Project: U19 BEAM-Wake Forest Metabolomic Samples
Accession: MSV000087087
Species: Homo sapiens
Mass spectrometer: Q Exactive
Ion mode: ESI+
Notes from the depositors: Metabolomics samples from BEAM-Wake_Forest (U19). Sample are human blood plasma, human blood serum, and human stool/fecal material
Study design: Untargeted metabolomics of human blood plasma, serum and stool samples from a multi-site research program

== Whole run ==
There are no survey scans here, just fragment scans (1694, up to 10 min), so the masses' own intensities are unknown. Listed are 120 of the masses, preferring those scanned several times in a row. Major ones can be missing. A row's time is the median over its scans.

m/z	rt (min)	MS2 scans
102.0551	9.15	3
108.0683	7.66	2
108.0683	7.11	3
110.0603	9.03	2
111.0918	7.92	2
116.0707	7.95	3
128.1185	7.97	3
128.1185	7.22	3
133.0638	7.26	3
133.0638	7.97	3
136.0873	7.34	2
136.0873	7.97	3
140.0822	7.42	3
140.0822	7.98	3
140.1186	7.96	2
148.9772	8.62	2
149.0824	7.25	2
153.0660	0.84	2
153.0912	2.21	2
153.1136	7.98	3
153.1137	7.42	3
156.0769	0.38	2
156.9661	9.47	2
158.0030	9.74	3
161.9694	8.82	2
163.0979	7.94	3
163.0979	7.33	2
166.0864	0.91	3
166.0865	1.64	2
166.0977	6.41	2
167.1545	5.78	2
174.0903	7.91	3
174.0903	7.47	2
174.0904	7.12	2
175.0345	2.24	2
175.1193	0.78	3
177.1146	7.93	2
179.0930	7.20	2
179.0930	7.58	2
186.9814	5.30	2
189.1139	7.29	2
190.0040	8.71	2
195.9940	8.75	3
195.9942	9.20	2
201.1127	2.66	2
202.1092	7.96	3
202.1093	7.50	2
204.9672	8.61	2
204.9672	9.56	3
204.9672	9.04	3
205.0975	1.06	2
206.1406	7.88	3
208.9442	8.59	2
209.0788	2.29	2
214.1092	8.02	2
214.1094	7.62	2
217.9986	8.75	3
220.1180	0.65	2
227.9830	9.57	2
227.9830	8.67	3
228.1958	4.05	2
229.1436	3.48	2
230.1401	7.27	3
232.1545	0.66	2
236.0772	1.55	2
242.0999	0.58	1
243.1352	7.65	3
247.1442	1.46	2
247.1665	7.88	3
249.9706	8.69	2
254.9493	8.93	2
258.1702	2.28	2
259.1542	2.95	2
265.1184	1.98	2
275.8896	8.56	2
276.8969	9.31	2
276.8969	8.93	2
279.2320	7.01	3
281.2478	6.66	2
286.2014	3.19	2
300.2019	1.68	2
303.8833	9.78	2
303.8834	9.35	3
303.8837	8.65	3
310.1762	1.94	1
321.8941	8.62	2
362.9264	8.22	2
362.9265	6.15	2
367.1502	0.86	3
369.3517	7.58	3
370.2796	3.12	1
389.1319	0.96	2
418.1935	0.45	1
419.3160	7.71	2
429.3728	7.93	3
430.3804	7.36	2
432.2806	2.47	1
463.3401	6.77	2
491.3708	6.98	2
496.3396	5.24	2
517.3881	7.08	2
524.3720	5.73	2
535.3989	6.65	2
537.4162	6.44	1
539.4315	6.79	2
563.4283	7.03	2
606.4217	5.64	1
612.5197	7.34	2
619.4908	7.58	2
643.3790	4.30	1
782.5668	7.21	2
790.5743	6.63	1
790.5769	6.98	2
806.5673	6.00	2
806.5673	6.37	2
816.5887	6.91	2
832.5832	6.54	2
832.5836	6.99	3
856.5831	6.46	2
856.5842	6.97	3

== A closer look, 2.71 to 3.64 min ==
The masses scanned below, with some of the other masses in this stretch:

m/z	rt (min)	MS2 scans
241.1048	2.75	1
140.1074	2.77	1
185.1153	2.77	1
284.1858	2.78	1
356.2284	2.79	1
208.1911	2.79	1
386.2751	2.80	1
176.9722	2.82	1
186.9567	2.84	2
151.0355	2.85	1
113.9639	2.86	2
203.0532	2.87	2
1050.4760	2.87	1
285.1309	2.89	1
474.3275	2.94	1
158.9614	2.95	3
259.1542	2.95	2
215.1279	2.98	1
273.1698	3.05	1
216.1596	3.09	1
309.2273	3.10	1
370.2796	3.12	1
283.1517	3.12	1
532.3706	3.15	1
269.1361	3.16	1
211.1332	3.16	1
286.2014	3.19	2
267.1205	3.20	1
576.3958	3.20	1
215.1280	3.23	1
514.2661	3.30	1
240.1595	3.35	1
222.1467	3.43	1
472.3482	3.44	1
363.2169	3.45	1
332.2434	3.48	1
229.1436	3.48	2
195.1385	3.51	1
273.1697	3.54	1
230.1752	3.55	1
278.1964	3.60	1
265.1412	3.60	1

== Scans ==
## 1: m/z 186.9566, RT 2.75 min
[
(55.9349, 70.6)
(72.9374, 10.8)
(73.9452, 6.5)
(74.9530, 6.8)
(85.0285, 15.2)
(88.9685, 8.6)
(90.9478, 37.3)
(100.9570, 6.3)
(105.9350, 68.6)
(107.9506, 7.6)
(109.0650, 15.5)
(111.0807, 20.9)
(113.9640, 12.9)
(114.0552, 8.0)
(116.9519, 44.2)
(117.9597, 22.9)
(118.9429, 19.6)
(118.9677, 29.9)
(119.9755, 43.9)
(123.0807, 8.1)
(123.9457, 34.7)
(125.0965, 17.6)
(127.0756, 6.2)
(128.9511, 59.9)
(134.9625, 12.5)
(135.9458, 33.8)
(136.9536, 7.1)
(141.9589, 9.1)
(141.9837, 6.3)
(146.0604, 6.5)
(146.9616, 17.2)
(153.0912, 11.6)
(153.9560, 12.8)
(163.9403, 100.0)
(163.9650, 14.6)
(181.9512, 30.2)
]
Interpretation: Likely inorganic or metal-containing ion.

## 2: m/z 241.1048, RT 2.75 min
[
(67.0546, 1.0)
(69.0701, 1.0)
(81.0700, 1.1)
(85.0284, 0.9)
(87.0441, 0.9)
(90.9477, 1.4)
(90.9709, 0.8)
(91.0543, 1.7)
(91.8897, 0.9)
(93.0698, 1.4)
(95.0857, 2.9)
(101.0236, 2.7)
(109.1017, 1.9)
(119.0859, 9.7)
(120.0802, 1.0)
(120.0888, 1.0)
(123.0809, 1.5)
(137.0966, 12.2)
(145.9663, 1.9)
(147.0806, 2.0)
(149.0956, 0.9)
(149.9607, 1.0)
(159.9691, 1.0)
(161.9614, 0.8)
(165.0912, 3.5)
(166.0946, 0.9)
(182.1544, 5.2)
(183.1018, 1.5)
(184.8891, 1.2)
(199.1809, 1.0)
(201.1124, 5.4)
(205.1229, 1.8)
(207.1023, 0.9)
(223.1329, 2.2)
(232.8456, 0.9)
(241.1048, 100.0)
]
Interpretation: Tentatively 4-hydroxydecanedioic acid, O=C(O)CCCCCC(O)CCC(=O)O or a related isomer (C10H18O5, [M+Na]+). Likely class: Hydroxy acids and derivatives. This ion alone may not settle the call.
Assigned peaks: m/z 67.0546 C5H7+ | m/z 69.0701 C5H9+ | m/z 81.0700 C6H9+ | m/z 85.0284 C4H5O2+ | m/z 87.0441 C4H7O2+ | m/z 91.0543 C7H7+ | m/z 93.0698 C7H9+ | m/z 95.0857 C7H11+ | m/z 101.0236 C4H5O3+ | m/z 109.1017 C8H13+ | m/z 119.0859 C9H11+ | m/z 123.0809 C8H11O+ | m/z 137.0966 C9H13O+ | m/z 147.0806 C10H11O+ | m/z 149.0956 C10H13O+ | m/z 165.0912 C10H13O2+ | m/z 183.1018 C10H15O3+ | m/z 201.1124 C10H17O4+ loss of HNaO | m/z 241.1048 precursor

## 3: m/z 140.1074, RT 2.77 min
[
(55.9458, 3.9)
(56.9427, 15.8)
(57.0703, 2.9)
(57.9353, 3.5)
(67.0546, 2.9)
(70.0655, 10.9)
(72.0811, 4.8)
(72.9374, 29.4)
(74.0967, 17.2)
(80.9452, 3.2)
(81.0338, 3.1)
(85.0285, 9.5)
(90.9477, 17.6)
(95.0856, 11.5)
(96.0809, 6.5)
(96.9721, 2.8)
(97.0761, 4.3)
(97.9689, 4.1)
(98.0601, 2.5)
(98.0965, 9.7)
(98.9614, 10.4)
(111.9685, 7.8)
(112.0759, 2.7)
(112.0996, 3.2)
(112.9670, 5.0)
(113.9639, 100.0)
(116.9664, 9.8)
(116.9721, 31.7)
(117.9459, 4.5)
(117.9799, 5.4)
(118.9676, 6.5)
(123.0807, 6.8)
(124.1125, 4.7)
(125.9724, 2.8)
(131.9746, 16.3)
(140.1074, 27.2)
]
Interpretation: Best ion formula, uncertain: C8H14NO+. Some main peaks are unassigned, so the spectrum may be mixed.

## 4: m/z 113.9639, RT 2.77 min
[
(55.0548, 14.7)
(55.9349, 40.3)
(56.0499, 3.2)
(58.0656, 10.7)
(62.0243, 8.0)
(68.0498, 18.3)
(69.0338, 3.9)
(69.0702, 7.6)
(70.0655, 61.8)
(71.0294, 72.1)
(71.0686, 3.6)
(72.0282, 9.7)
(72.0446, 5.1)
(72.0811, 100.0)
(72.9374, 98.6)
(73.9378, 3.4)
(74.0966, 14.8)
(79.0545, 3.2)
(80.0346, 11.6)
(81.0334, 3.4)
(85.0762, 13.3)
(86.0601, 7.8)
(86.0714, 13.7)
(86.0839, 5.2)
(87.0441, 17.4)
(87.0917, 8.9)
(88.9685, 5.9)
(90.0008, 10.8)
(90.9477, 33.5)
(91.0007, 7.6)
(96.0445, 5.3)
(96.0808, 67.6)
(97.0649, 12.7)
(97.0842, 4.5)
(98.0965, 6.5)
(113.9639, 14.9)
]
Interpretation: Likely iron adduct ion: FeC2H4NO+. This scan alone may not settle the call.

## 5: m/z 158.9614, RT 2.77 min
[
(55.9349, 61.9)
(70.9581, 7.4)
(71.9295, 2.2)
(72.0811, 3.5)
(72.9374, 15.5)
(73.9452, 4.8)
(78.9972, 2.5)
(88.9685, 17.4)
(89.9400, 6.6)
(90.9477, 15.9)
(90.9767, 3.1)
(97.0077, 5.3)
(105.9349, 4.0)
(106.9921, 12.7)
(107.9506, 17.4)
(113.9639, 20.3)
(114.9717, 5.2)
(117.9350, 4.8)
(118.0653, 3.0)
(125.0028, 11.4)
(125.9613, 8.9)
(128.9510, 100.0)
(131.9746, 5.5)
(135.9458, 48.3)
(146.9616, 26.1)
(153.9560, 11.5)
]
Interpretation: Likely salt cluster ion.

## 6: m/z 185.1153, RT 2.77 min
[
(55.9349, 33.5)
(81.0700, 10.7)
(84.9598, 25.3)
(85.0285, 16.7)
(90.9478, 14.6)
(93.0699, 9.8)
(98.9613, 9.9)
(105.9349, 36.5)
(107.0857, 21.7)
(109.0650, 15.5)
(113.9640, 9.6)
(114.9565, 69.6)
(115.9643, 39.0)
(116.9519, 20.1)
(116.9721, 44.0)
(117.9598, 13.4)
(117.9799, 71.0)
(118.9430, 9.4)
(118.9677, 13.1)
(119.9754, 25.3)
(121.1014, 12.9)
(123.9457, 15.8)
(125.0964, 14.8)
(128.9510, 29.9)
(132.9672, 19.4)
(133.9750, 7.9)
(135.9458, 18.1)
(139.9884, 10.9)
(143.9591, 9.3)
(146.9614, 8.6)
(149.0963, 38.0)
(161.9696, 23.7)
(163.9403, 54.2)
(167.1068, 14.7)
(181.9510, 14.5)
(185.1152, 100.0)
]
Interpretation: Likely inorganic or metal-containing ion. This scan alone may not settle the call.

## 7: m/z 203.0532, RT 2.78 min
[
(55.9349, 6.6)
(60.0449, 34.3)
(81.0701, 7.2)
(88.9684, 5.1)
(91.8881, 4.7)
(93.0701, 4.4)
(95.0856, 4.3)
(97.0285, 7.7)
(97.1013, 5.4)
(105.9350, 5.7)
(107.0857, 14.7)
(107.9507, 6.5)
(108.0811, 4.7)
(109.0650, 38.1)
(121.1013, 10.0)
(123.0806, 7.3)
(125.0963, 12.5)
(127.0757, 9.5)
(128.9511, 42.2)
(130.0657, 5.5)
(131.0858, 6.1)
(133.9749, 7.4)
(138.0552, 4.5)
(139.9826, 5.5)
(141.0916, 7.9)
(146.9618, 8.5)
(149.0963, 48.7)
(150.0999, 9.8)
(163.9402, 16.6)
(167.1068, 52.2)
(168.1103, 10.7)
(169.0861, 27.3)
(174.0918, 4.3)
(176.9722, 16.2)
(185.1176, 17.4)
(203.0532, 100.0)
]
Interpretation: Best ion formula, uncertain: C6H12NaO6+. The call may need more than this one scan. Some main peaks are unassigned, so the spectrum may be mixed.

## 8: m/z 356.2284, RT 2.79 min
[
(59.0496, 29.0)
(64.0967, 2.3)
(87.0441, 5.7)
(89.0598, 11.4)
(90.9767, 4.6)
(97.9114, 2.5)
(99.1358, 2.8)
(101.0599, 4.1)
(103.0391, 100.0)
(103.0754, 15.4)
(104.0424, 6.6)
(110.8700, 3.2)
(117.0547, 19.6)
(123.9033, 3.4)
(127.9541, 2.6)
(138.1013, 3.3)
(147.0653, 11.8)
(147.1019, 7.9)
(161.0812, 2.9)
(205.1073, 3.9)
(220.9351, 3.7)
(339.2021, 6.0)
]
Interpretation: Tentatively CCOC(=O)COCCOCCOCCOCCOCCOC or a related isomer (C15H30O8, [M+NH4]+). Likely class: Carboxylic acids and derivatives.
Assigned peaks: m/z 59.0496 C3H7O+ | m/z 87.0441 C4H7O2+ | m/z 89.0598 C4H9O2+ | m/z 101.0599 C5H9O2+ | m/z 103.0391 C4H7O3+ | m/z 103.0754 C5H11O2+ | m/z 117.0547 C5H9O3+ | m/z 147.0653 C6H11O4+ | m/z 147.1019 C7H15O3+ | m/z 339.2021 C15H31O8+ loss of NH3
Structure candidates for C15H30O8 [M+NH4]+, most likely first: CCOCCOCCOCCOCCOCCOCC(=O)OC (0.06) | CCOC(=O)COCCOCCOCCOCCOCCOC (0.06) | none of these (0.88)

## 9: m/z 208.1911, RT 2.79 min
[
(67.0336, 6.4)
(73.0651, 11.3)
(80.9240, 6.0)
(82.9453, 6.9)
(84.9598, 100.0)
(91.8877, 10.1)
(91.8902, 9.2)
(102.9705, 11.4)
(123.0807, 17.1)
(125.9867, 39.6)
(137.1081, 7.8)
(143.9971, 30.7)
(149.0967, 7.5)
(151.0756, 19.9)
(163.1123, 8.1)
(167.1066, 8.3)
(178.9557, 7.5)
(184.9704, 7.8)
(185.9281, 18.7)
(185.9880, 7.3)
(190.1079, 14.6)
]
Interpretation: Likely inorganic or metal-containing ion. This scan alone may not settle the call.

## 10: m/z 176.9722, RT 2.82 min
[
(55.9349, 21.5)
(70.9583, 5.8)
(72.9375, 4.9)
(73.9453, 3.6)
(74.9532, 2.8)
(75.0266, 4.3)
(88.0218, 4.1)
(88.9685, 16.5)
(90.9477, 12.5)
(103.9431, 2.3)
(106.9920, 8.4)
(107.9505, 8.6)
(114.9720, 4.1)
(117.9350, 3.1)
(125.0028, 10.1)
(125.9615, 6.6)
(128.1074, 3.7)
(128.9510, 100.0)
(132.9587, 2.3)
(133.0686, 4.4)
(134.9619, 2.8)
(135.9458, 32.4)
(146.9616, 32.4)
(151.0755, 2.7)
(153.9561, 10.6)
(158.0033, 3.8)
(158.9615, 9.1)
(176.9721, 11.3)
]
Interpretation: Likely inorganic or metal-containing ion.

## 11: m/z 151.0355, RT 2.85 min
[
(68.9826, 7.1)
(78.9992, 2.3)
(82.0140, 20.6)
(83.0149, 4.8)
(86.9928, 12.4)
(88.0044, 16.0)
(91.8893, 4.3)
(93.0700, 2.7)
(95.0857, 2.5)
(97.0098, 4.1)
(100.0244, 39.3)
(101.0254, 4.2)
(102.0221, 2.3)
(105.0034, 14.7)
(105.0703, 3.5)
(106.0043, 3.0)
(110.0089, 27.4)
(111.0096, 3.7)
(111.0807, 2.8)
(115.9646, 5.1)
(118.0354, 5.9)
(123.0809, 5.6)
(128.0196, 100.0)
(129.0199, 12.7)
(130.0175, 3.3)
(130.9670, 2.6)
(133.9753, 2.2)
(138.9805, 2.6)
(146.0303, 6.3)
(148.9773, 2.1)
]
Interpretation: Likely magnesium adduct ion: MgC5H7N2O2+.

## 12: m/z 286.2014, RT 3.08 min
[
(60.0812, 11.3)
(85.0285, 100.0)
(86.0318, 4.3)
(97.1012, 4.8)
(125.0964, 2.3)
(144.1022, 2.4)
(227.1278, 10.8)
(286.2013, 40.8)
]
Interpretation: Composition C15H28NO4+; not identified further. Likely class: Fatty Acyls.
Assigned peaks: m/z 60.0812 C3H10N+ | m/z 85.0285 C4H5O2+ | m/z 97.1012 C7H13+ | m/z 227.1278 C12H19O4+ loss of C3H9N | m/z 286.2013 precursor

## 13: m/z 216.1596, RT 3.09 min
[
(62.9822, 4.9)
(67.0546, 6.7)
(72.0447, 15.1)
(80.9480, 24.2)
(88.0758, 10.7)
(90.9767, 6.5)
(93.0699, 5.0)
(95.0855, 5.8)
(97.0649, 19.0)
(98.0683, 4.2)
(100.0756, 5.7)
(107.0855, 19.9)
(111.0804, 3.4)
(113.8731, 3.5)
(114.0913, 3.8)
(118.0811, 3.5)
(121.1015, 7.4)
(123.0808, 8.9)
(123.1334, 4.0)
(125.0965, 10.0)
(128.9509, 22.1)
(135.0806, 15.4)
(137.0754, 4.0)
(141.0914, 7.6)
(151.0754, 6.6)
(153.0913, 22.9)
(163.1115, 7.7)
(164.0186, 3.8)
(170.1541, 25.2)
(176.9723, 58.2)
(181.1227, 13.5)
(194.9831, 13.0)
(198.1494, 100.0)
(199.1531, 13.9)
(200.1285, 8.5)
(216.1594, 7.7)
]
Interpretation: Composition C11H22NO3+; not identified further.
Assigned peaks: m/z 67.0546 C5H7+ | m/z 93.0699 C7H9+ | m/z 95.0855 C7H11+ | m/z 97.0649 C6H9O+ | m/z 107.0855 C8H11+ | m/z 121.1015 C9H13+ | m/z 123.0808 C8H11O+ | m/z 125.0965 C8H13O+ loss of C3H9NO2 | m/z 135.0806 C9H11O+ | m/z 141.0914 C8H13O2+ loss of C3H9NO | m/z 153.0913 C9H13O2+ | m/z 163.1115 C11H15O+ loss of 2 H2O + NH3 | m/z 170.1541 C10H20NO+ loss of CH2O2 | m/z 181.1227 C11H17O2+ loss of H2O + NH3 | m/z 198.1494 C11H20NO2+ loss of H2O | m/z 200.1285 C10H18NO3+ loss of CH4 | m/z 216.1594 precursor

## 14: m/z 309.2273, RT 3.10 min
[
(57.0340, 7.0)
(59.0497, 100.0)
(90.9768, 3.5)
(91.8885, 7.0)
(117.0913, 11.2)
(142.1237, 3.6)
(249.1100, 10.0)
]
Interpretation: Likely formula C15H32O6 ([M+H]+, ion C15H33O6+). Likely class: Organooxygen compounds.
Assigned peaks: m/z 57.0340 C3H5O+ | m/z 59.0497 C3H7O+ | m/z 117.0913 C6H13O2+
Structure candidates for C15H32O6 [M+H]+, most likely first: PPG (5), CC(O)COC(C)COC(C)COC(C)COC(C)CO (0.28) | CC(O)COCC(C)OC(C)COCC(C)OC(C)CO (0.08) | CC(O)COC(C)COCC(C)OCC(C)OCC(C)O (0.04) | OCCCOCCCOCCCOCCCOCCCO (0.03) | none of these (0.57)

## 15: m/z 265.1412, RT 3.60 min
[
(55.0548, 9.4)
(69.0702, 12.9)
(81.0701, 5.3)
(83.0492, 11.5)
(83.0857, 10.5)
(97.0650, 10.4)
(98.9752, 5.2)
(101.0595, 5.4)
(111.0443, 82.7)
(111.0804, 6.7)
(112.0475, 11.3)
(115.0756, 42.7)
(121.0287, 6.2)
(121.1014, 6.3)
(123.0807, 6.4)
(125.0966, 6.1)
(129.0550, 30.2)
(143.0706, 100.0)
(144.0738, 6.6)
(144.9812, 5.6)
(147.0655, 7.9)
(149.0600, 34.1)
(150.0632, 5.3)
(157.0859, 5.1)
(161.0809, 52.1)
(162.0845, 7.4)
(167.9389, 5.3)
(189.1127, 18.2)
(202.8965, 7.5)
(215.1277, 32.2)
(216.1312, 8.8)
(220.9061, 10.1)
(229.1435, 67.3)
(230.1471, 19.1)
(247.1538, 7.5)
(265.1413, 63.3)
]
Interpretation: Composition C13H22NaO4+; not identified further. This ion alone may not settle the call.
Assigned peaks: m/z 55.0548 C4H7+ | m/z 69.0702 C5H9+ | m/z 81.0701 C6H9+ | m/z 83.0492 C5H7O+ | m/z 83.0857 C6H11+ | m/z 97.0650 C6H9O+ | m/z 101.0595 C5H9O2+ | m/z 111.0443 C6H7O2+ | m/z 111.0804 C7H11O+ | m/z 115.0756 C6H11O2+ | m/z 121.0287 C7H5O2+ | m/z 121.1014 C9H13+ | m/z 123.0807 C8H11O+ | m/z 125.0966 C8H13O+ | m/z 129.0550 C6H9O3+ | m/z 143.0706 C7H11O3+ | m/z 147.0655 C6H11O4+ | m/z 157.0859 C8H13O3+ | m/z 161.0809 C7H13O4+ | m/z 189.1127 C9H17O4+ loss of C4H5Na | m/z 215.1277 C11H19O4+ loss of C2H3Na | m/z 229.1435 C12H21O4+ loss of CHNa | m/z 265.1413 precursor

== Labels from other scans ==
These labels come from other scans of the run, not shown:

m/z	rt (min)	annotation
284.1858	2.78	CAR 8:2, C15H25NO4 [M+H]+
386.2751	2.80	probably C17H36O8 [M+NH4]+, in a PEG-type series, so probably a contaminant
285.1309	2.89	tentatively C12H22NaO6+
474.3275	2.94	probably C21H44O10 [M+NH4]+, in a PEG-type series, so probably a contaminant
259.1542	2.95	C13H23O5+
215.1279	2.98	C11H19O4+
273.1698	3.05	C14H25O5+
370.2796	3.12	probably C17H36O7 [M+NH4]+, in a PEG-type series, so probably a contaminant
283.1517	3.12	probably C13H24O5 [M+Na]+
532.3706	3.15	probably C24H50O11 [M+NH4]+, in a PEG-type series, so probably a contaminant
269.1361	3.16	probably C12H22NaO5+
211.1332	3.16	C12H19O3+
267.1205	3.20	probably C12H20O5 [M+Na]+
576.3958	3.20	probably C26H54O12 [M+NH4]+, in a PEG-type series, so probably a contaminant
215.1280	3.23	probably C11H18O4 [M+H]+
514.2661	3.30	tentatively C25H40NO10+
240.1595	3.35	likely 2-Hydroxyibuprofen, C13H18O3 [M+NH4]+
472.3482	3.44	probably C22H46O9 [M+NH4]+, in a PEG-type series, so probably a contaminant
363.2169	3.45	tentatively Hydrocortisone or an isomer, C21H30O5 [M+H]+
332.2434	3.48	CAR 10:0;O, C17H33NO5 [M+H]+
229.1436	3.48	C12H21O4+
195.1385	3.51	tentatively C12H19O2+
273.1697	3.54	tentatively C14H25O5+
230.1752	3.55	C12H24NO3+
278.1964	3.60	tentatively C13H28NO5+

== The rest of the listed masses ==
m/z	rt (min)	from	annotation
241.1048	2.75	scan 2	tentatively 4-hydroxydecanedioic acid or an isomer, C10H18O5 [M+Na]+
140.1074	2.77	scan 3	tentatively C8H14NO+ (the spectrum may be mixed)
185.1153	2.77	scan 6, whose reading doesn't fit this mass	unknown
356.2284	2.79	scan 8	tentatively CCOC(=O)COCCOCCOCCOCCOCCOC or an isomer, C15H30O8 [M+NH4]+, usually a lab contaminant
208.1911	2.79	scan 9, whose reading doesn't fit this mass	unknown
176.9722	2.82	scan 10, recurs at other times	probably an inorganic or metal-containing ion (perhaps background, or a peak's tail)
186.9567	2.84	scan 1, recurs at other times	probably an inorganic or metal-containing ion (perhaps background, or a peak's tail)
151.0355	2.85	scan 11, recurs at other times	probably a magnesium adduct ion (perhaps background, or a peak's tail)
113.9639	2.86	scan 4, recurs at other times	probably an iron adduct ion (perhaps background, or a peak's tail)
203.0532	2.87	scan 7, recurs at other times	tentatively C6H12NaO6+ (the spectrum may be mixed) (perhaps background, or a peak's tail)
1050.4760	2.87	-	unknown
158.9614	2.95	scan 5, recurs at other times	probably a salt cluster ion (perhaps background, or a peak's tail)
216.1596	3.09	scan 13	C11H22NO3+
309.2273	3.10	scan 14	probably C15H32O6 [M+H]+
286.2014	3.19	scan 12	C15H28NO4+
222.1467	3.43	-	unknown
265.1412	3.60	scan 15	probably C13H22NaO4+